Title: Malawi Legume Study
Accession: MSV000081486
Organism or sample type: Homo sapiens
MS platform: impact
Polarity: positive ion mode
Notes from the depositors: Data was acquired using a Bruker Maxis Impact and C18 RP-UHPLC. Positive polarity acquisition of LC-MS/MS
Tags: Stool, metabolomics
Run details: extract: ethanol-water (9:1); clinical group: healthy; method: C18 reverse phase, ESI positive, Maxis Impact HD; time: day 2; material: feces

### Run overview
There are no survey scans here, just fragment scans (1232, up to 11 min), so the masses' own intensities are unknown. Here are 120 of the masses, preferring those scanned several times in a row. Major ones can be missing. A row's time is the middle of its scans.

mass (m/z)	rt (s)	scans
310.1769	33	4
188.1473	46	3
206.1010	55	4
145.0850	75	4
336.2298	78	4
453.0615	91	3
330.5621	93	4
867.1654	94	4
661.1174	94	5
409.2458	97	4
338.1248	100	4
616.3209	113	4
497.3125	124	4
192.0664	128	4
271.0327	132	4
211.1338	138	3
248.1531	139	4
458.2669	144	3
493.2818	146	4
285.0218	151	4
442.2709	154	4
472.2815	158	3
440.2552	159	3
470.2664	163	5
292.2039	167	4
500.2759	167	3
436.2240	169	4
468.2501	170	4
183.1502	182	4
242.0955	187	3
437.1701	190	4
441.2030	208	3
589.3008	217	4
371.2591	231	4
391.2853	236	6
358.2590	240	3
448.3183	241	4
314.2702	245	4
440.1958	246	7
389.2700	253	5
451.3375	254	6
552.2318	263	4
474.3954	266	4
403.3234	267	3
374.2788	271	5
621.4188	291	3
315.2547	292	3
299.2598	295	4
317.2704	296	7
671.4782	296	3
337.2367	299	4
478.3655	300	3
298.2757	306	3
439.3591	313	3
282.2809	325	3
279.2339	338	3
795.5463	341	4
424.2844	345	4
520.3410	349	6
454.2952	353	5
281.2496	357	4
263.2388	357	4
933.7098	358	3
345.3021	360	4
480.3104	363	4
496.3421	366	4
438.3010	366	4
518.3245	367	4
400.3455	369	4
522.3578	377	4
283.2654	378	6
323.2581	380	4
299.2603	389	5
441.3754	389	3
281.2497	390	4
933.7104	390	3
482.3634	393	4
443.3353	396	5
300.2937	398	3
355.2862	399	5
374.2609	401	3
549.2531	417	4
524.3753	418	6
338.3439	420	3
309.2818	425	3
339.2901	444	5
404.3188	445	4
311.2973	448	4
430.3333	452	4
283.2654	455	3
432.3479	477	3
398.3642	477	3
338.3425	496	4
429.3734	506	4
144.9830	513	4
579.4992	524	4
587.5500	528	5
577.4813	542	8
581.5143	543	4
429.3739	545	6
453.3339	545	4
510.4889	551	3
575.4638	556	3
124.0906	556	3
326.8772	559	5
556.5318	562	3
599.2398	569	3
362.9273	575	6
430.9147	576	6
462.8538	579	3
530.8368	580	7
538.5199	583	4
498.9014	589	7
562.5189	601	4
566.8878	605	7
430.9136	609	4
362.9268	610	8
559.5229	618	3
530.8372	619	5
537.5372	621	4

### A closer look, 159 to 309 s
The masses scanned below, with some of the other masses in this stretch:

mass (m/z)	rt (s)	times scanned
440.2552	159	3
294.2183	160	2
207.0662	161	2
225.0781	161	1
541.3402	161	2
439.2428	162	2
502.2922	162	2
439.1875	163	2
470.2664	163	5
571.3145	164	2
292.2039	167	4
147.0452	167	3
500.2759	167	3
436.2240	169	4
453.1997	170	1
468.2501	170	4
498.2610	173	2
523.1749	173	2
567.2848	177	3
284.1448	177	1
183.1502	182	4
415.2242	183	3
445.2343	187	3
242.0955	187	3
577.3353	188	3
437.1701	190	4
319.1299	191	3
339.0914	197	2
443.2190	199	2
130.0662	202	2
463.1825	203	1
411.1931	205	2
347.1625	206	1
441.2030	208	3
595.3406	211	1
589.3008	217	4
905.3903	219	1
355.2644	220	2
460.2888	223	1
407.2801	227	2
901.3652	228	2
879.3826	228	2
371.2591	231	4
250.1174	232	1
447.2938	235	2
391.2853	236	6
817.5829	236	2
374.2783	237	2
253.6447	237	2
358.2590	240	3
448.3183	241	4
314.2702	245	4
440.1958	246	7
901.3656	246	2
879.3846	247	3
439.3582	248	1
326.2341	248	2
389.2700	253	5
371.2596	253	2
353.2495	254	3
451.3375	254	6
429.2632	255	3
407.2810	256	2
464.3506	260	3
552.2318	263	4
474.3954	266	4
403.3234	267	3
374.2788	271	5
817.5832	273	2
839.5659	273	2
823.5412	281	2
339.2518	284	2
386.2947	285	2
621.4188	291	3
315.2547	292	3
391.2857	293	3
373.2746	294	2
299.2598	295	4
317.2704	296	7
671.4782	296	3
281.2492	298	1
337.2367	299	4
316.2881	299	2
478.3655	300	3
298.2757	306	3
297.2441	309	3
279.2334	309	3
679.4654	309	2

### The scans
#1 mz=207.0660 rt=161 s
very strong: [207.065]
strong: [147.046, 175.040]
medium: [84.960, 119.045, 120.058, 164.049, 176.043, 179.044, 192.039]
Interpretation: Composition C11H11O4+; not identified further. Confidence 1.00.
Peak assignments:
- 147.046: C9H7O2+ loss of C2H4O2
- 175.040: C10H7O3+ loss of CH4O
- 207.065: precursor

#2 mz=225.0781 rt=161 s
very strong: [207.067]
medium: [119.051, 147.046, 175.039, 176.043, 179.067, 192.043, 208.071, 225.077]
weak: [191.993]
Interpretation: Best structure, with high confidence: Sinapic acid, COc1cc(C=CC(=O)O)cc(OC)c1O (C11H12O5, [M+H]+). Confidence 0.90.
Peak assignments:
- 119.051: C8H7O+
- 147.046: C9H7O2+ coumaroyl acylium
- 175.039: C10H7O3+
- 207.067: C11H11O4+ loss of H2O
- 225.077: precursor
Candidates for C11H12O5 [M+H]+, with the chance of each:
- 0.90 Sinapic acid, COc1cc(C=CC(=O)O)cc(OC)c1O
- 0.10 not listed

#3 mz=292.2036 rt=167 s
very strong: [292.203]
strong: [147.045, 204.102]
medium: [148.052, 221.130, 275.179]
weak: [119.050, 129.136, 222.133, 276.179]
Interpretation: Ion C16H26N3O2+, likely [M+H]+ of C16H25N3O2; structure open. Confidence 0.94.
Peak assignments:
- 119.050: C8H7O+
- 147.045: C9H7O2+
- 148.052: C7H6N3O+
- 204.102: C12H14NO2+ loss of C4H12N2
- 221.130: C12H17N2O2+ loss of C4H9N
- 275.179: C16H23N2O2+ loss of NH3
- 292.203: precursor
Candidates for C16H25N3O2 [M+H]+, with the chance of each:
- 0.19 NCCCCNCCCNC(=O)C=Cc1ccc(O)cc1 (in silico)
- 0.11 p-Coumaroyl spermidine, NCCCNCCCCNC(=O)C=Cc1ccc(O)cc1
- 0.70 not listed

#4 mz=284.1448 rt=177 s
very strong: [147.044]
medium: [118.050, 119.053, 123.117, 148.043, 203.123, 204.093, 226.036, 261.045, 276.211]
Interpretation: By mass alone: 118.050 C4H8NO3+. Tentative formulas, best first: C13H22N3O2S+ 0.08. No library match.

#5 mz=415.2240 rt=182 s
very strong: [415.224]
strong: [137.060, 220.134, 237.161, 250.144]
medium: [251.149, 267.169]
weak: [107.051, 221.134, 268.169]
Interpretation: Ion C23H31N2O5+, likely [M+H]+ of C23H30N2O5; structure open. Confidence 0.97.
Peak assignments:
- 107.051: C7H7O+
- 137.060: C8H9O2+
- 220.134: C13H18NO2+
- 221.134: C17H17+
- 237.161: C13H21N2O2+
- 250.144: C14H20NO3+
- 267.169: C14H23N2O3+
- 268.169: C18H22NO+
- 415.224: precursor
Candidates for C23H30N2O5 [M+H]+, with the chance of each:
- 0.20 COc1cc(CCC(=O)NCCCCNC(=O)CCc2ccc(O)cc2)ccc1O (in silico)
- 0.80 not listed

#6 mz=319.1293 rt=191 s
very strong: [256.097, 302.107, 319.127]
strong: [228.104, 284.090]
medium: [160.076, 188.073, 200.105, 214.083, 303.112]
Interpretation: Composition C16H19N2O5+; not identified further. Confidence 0.98.
Peak assignments:
- 160.076: C10H10NO+
- 188.073: C11H10NO2+
- 228.104: C14H14NO2+ loss of C2H5NO3
- 256.097: C15H14NO3+ loss of CH5NO2
- 302.107: C16H16NO5+ loss of NH3
- 319.127: precursor

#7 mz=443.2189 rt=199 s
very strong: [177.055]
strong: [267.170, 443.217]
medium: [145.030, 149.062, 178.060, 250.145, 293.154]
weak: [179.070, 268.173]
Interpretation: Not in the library, but it fragments like Diferuloyl putrescine (COc1cc(C=CC(=O)NCCCCNC(=O)C=Cc2ccc(O)c(OC)c2)ccc1O) offset by +2.0157 = +H2. 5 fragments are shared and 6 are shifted. Ion C24H31N2O6+, neutral C24H30N2O6. Most simply two more hydrogens (a reduced form), position undetermined. The formula is firmer than the structure.
Peak assignments:
- 145.030: C9H5O2+
- 149.062: C9H9O2+
- 177.055: C10H9O3+
- 179.070: C10H11O3+
- 250.145: C14H20NO3+
- 267.170: C14H23N2O3+
- 443.217: precursor

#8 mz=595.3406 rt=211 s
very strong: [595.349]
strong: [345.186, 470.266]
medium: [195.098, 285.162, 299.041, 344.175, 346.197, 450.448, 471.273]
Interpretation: Tentative composition C33H45N4O6+. What was isolated is the M+2 isotope of that ion. Confidence 0.60.

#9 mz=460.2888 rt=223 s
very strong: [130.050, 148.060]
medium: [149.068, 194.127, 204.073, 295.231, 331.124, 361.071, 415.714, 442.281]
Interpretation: Tentative composition C23H42NO8+. This scan alone may not settle the call. Confidence 0.71.
Peak assignments:
- 130.050: C5H8NO3+
- 148.060: C5H10NO4+
- 442.281: C23H40NO7+ loss of H2O

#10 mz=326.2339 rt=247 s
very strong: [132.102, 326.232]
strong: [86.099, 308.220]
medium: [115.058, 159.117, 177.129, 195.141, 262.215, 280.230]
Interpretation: Composition C18H32NO4+; not identified further. Confidence 0.95.
Peak assignments:
- 86.099: C5H12N+
- 132.102: C6H14NO2+
- 159.117: C12H15+
- 177.129: C12H17O+
- 195.141: C12H19O2+
- 280.230: C17H30NO2+ loss of CH2O2
- 308.220: C18H30NO3+ loss of H2O
- 326.232: precursor
Candidates for C18H31NO4 [M+H]+, with the chance of each:
- 0.07 N-<9,10-dihydrojasmonoyl>-(S)-isoleucine, CCCCCC1C(=O)CCC1CC(=O)NC(C(=O)O)C(C)CC
- 0.03 N-[[3-Hydroxy-2-(2-pentenyl)cyclopentyl]acetyl]isoleucine, CCC=CCC1C(O)CCC1CC(=O)NC(C(=O)O)C(C)CC
- 0.90 not listed

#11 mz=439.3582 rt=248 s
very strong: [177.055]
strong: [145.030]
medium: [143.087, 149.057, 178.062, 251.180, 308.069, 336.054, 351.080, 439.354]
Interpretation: Tentative composition C30H47O2+. This scan alone may not settle the call. Some main peaks are unassigned, so the spectrum may be mixed.

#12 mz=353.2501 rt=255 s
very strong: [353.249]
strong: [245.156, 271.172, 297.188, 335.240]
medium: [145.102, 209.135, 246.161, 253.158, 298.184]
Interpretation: Tentative composition C24H33O2+. Confidence 0.55.
Peak assignments:
- 145.102: C11H13+
- 209.135: C16H17+
- 245.156: C16H21O2+
- 253.158: C18H21O+
- 271.172: C18H23O2+ loss of C6H10
- 297.188: C20H25O2+ loss of C4H8
- 335.240: C24H31O+ loss of H2O
- 353.249: precursor

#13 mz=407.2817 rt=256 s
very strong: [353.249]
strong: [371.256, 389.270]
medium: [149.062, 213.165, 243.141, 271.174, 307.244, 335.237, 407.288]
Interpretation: Composition C24H39O5+; not identified further. Confidence 0.99. Class: Steroids and steroid derivatives.
Peak assignments:
- 149.062: C9H9O2+
- 213.165: C16H21+
- 307.244: C23H31+
- 335.237: C24H31O+
- 353.249: C24H33O2+ loss of 3 H2O
- 371.256: C24H35O3+ loss of 2 H2O
- 389.270: C24H37O4+ loss of H2O

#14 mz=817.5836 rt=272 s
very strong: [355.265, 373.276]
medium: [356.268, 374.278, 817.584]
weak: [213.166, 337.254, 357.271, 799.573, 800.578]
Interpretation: Tentative composition C48H81O10+. Confidence 0.72.
Peak assignments:
- 337.254: C24H33O+
- 355.265: C24H35O2+
- 373.276: C24H37O3+
- 799.573: C48H79O9+ loss of H2O
- 817.584: precursor

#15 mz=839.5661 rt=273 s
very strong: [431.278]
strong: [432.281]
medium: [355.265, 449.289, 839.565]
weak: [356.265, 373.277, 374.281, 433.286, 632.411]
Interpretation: Composition C48H80NaO10+; not identified further. Confidence 1.00. Class: Steroids and steroid derivatives.

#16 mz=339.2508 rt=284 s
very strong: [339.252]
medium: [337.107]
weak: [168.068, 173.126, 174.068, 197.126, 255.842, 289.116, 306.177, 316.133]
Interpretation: Tentative composition C18H36NaO4+. This scan alone may not settle the call.

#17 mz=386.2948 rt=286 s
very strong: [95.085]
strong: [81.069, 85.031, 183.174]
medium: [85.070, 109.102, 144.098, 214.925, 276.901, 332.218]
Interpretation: Tentative composition C21H40NO5+. This scan alone may not settle the call.

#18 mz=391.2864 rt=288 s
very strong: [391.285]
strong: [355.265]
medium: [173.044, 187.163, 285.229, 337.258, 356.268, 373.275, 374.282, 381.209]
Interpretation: Composition C24H39O4+; not identified further.

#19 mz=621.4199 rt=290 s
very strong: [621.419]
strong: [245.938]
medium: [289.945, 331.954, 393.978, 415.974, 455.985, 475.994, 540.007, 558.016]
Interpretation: Composition C30H62NaO11+; not identified further. Another ion of the same compound would help confirm this. Some main peaks are unassigned, so the spectrum may be mixed.

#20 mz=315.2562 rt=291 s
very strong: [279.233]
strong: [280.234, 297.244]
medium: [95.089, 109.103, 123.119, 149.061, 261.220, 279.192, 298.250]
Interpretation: Composition C18H35O4+; not identified further. Confidence 1.00.
Peak assignments:
- 109.103: C8H13+
- 123.119: C9H15+
- 261.220: C18H29O+ loss of 3 H2O
- 279.233: C18H31O2+ loss of 2 H2O
- 297.244: C18H33O3+ loss of H2O

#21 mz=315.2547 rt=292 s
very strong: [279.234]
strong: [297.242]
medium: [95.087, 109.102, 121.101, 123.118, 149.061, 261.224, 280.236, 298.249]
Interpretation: Composition C18H35O4+; not identified further. Confidence 1.00.
Peak assignments:
- 95.087: C7H11+
- 109.102: C8H13+
- 121.101: C9H13+
- 123.118: C9H15+
- 261.224: C18H29O+ loss of 3 H2O
- 279.234: C18H31O2+ loss of 2 H2O
- 297.242: C18H33O3+ loss of H2O

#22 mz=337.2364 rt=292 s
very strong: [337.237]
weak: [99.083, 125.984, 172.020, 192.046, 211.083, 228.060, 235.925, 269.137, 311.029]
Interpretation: Tentative composition C20H33O4+. This scan alone may not settle the call.

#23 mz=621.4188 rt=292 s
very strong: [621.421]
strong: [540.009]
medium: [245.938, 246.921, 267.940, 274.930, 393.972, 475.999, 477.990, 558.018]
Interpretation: Composition C30H62NaO11+; not identified further. Another ion of the same compound would help confirm this. Some main peaks are unassigned, so the spectrum may be mixed.

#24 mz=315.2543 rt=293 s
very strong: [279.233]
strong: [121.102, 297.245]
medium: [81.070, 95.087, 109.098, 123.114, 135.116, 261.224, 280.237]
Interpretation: Composition C18H35O4+; not identified further. Confidence 1.00.
Peak assignments:
- 81.070: C6H9+
- 95.087: C7H11+
- 121.102: C9H13+
- 135.116: C10H15+
- 261.224: C18H29O+ loss of 3 H2O
- 279.233: C18H31O2+ loss of 2 H2O
- 297.245: C18H33O3+ loss of H2O

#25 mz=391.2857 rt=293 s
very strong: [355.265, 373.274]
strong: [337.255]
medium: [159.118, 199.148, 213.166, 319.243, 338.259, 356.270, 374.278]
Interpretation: Composition C24H39O4+; not identified further. Confidence 1.00.
Peak assignments:
- 159.118: C12H15+
- 199.148: C15H19+
- 213.166: C16H21+
- 319.243: C24H31+
- 337.255: C24H33O+ loss of 3 H2O
- 355.265: C24H35O2+ loss of 2 H2O
- 373.274: C24H37O3+ loss of H2O

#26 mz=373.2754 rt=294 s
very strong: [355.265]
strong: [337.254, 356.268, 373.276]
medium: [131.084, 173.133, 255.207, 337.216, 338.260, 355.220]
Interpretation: Composition C24H37O3+; not identified further. Confidence 0.98.
Peak assignments:
- 173.133: C13H17+
- 337.254: C24H33O+ loss of 2 H2O
- 355.265: C24H35O2+ loss of H2O
- 373.276: precursor

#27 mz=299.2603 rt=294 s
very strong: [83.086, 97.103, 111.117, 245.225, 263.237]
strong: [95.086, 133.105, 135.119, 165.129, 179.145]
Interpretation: Composition C18H35O3+; not identified further. Confidence 1.00.
Peak assignments:
- 83.086: C6H11+
- 95.086: C7H11+
- 97.103: C7H13+
- 111.117: C8H15+
- 135.119: C10H15+
- 245.225: C18H29+ loss of 3 H2O
- 263.237: C18H31O+ loss of 2 H2O

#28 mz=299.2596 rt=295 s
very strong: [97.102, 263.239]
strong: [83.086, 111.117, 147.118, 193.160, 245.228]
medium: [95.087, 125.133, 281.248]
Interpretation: Composition C18H35O3+; not identified further. Confidence 1.00.
Peak assignments:
- 83.086: C6H11+
- 95.087: C7H11+
- 97.102: C7H13+
- 111.117: C8H15+
- 125.133: C9H17+
- 147.118: C11H15+
- 245.228: C18H29+ loss of 3 H2O
- 263.239: C18H31O+ loss of 2 H2O
- 281.248: C18H33O2+ loss of H2O

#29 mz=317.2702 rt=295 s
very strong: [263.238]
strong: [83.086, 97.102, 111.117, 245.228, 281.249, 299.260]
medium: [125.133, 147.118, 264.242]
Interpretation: Ion C18H37O4+, likely [M+H]+ of C18H36O4; structure open. Confidence 0.96.
Peak assignments:
- 83.086: C6H11+
- 97.102: C7H13+
- 111.117: C8H15+
- 125.133: C9H17+
- 147.118: C11H15+
- 245.228: C18H29+
- 263.238: C18H31O+ loss of 3 H2O
- 281.249: C18H33O2+ loss of 2 H2O
- 299.260: C18H35O3+ loss of H2O

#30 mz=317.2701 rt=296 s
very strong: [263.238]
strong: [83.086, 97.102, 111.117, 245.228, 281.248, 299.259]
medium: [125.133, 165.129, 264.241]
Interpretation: Ion C18H37O4+, likely [M+H]+ of C18H36O4; structure open. Confidence 0.99. Class: Fatty Acyls.
Peak assignments:
- 83.086: C6H11+
- 97.102: C7H13+
- 111.117: C8H15+
- 125.133: C9H17+
- 165.129: C11H17O+
- 245.228: C18H29+
- 263.238: C18H31O+ loss of 3 H2O
- 281.248: C18H33O2+ loss of 2 H2O
- 299.259: C18H35O3+ loss of H2O

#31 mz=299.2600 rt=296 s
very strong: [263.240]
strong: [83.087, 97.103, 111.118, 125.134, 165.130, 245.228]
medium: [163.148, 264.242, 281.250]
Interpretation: Comes out with scan 29, and together they fit one molecule, C18H36O4, as [M+H]+ there and [M+H-H2O]+ here. So this ion is probably C18H35O3+.
Peak assignments:
- 83.087: C6H11+
- 97.103: C7H13+
- 111.118: C8H15+
- 125.134: C9H17+
- 163.148: C12H19+
- 245.228: C18H29+ loss of 3 H2O
- 263.240: C18H31O+ loss of 2 H2O
- 281.250: C18H33O2+ loss of H2O

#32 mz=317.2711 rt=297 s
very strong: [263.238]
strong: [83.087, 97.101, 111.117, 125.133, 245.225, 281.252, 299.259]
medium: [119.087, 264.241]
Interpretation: Ion C18H37O4+, likely [M+H]+ of C18H36O4; structure open. Confidence 0.98. Class: Fatty Acyls.
Peak assignments:
- 83.087: C6H11+
- 97.101: C7H13+
- 111.117: C8H15+
- 119.087: C9H11+
- 125.133: C9H17+
- 245.225: C18H29+
- 263.238: C18H31O+ loss of 3 H2O
- 281.252: C18H33O2+ loss of 2 H2O
- 299.259: C18H35O3+ loss of H2O

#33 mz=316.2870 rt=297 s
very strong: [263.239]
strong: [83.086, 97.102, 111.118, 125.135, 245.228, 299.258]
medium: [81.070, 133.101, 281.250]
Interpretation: Composition C18H38NO3+; not identified further. Confidence 1.00.
Peak assignments:
- 81.070: C6H9+
- 83.086: C6H11+
- 97.102: C7H13+
- 111.118: C8H15+
- 125.135: C9H17+
- 133.101: C10H13+
- 245.228: C18H29+
- 263.239: C18H31O+ loss of 2 H2O + NH3
- 281.250: C18H33O2+ loss of H2O + NH3
- 299.258: C18H35O3+ loss of NH3
Candidates for C18H34O3 [M+NH4]+, with the chance of each:
- 0.48 FA 18:1+1O, CCCCCCCCC1OC1CCCCCCCC(=O)O
- 0.52 not listed

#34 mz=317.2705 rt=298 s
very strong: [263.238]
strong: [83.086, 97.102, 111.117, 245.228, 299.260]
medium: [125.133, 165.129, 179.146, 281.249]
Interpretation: Ion C18H37O4+, likely [M+H]+ of C18H36O4; structure open. Confidence 0.99.
Peak assignments:
- 83.086: C6H11+
- 97.102: C7H13+
- 111.117: C8H15+
- 125.133: C9H17+
- 165.129: C11H17O+
- 245.228: C18H29+
- 263.238: C18H31O+ loss of 3 H2O
- 281.249: C18H33O2+ loss of 2 H2O
- 299.260: C18H35O3+ loss of H2O

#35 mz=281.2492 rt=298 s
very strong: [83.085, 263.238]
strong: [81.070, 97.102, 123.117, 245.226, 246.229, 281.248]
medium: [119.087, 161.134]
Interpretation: Elutes with scan 29, and the two masses fit one molecule, C18H36O4, as [M+H]+ there and [M+H-2H2O]+ here. So this ion is probably C18H33O2+.
Peak assignments:
- 81.070: C6H9+
- 83.085: C6H11+
- 97.102: C7H13+
- 119.087: C9H11+
- 123.117: C9H15+
- 245.226: C18H29+ loss of 2 H2O
- 263.238: C18H31O+ loss of H2O
- 281.248: precursor

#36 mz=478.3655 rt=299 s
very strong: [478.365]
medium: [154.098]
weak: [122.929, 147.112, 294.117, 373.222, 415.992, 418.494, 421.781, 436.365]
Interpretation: By mass alone: 147.112 C6H15N2O2+. No confident formula. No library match.

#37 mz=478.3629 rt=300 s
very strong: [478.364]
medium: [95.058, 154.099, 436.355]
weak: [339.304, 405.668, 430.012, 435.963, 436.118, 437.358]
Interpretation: Neutral losses: C2H2O to 436.355. No confident formula. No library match.

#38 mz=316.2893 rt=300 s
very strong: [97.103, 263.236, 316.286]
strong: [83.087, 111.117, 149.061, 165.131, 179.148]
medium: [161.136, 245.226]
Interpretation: Ion C18H38NO3+, likely [M+NH4]+ of C18H34O3; structure open. This scan alone may not settle the call. Confidence 0.85.
Peak assignments:
- 83.087: C6H11+
- 97.103: C7H13+
- 111.117: C8H15+
- 245.226: C18H29+
- 263.236: C18H31O+ loss of 2 H2O + NH3
- 316.286: precursor
Candidates for C18H34O3 [M+NH4]+, with the chance of each:
- 0.12 FA 18:1+1O, CCCCCCCCC1OC1CCCCCCCC(=O)O
- 0.88 not listed

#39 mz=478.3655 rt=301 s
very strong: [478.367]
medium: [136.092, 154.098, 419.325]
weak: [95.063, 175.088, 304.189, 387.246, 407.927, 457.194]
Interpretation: By mass alone: 95.063 C5H7N2+. No confident formula. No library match.

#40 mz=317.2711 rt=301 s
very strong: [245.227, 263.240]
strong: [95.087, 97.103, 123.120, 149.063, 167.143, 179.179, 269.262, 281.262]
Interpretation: Composition C18H37O4+; not identified further. This scan alone may not settle the call.

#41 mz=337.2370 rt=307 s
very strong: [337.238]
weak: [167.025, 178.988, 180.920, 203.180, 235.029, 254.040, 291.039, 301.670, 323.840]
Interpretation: Tentative composition C20H33O4+. This scan alone may not settle the call.

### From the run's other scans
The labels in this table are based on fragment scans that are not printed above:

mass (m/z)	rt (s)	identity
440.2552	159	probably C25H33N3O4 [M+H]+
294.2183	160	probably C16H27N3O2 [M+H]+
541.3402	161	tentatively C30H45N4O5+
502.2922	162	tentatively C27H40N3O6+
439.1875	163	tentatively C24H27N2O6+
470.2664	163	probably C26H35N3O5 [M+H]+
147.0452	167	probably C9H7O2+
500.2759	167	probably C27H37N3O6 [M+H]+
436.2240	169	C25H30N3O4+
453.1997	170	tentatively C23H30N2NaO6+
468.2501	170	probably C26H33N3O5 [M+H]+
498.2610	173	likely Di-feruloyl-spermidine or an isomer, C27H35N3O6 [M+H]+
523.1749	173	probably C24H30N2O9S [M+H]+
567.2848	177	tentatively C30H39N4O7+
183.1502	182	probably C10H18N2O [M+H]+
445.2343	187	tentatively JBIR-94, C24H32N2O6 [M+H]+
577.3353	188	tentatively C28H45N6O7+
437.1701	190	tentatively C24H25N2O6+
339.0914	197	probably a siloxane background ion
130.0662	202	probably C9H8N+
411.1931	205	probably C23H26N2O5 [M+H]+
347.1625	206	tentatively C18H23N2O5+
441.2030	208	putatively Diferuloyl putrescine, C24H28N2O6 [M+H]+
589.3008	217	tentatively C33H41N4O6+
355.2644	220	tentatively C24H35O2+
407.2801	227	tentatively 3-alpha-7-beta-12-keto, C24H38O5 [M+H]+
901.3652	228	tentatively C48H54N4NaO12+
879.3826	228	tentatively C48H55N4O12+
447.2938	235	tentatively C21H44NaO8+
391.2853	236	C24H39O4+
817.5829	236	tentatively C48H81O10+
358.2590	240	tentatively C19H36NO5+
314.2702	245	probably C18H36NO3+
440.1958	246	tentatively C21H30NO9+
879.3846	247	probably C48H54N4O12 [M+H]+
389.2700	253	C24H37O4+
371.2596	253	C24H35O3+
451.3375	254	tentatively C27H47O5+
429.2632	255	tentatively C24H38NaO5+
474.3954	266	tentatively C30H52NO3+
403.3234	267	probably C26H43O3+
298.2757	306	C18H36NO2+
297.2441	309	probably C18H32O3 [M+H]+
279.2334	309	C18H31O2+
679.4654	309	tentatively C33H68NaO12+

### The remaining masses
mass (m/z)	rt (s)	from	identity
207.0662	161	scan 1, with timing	probably [M+H-H2O]+ of the molecule that gives 225.0781 (Sinapic acid)
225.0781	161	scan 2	Sinapic acid, C11H12O5 [M+H]+
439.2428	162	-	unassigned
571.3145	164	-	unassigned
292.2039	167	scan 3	probably C16H25N3O2 [M+H]+
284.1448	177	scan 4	unassigned
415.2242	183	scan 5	probably C23H30N2O5 [M+H]+
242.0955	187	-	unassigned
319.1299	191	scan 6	C16H19N2O5+
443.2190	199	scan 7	C24H31N2O6+
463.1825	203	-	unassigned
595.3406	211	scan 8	perhaps an isotope peak of C33H45N4O6+
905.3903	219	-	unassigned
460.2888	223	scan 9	tentatively C23H42NO8+
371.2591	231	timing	probably [M+H-2H2O]+ of the molecule that gives 407.2801 (tentatively 3-alpha-7-beta-12-keto)
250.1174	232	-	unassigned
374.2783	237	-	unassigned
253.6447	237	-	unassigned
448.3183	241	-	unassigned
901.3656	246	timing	probably [M+Na]+ of the molecule that gives 879.3846 (C48H54N4O12)
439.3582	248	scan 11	tentatively C30H47O2+ (the spectrum may be mixed)
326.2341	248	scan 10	C18H32NO4+
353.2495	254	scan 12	tentatively C24H33O2+
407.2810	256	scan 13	C24H39O5+
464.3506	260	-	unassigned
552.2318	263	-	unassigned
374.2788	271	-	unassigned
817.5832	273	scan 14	tentatively C48H81O10+
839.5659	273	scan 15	C48H80NaO10+
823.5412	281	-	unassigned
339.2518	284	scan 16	tentatively C18H36NaO4+
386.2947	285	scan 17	tentatively C21H40NO5+
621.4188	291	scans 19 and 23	probably C30H62NaO11+ (the spectrum may be mixed)
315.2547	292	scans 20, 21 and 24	C18H35O4+
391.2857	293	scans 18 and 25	probably C24H39O4+
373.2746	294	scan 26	C24H37O3+
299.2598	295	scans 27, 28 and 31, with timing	probably [M+H]+ of the molecule that gives 316.2881 (C18H34O3)
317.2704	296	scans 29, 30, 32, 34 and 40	probably C18H36O4 [M+H]+
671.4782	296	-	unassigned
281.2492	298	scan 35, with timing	probably [M+H-H2O]+ of the molecule that gives 316.2881 (C18H34O3)
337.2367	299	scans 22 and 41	tentatively C20H33O4+
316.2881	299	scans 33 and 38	probably C18H34O3 [M+NH4]+
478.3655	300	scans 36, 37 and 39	unassigned

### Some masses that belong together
- At 161 s, 2 masses probably come from one molecule, Sinapic acid (C11H12O5): 225.0781 [M+H]+ and 207.0662 [M+H-H2O]+.
- At 227 s, 2 masses probably come from one molecule, tentatively 3-alpha-7-beta-12-keto (C24H38O5): 407.2801 [M+H]+ and 371.2591 [M+H-2H2O]+.
- At 247 s, 2 masses probably come from one molecule, C48H54N4O12: 879.3846 [M+H]+ and 901.3656 [M+Na]+.
- At 299 s, 3 masses probably come from one molecule, C18H34O3: 316.2881 [M+NH4]+, 299.2598 [M+H]+ and 281.2492 [M+H-H2O]+.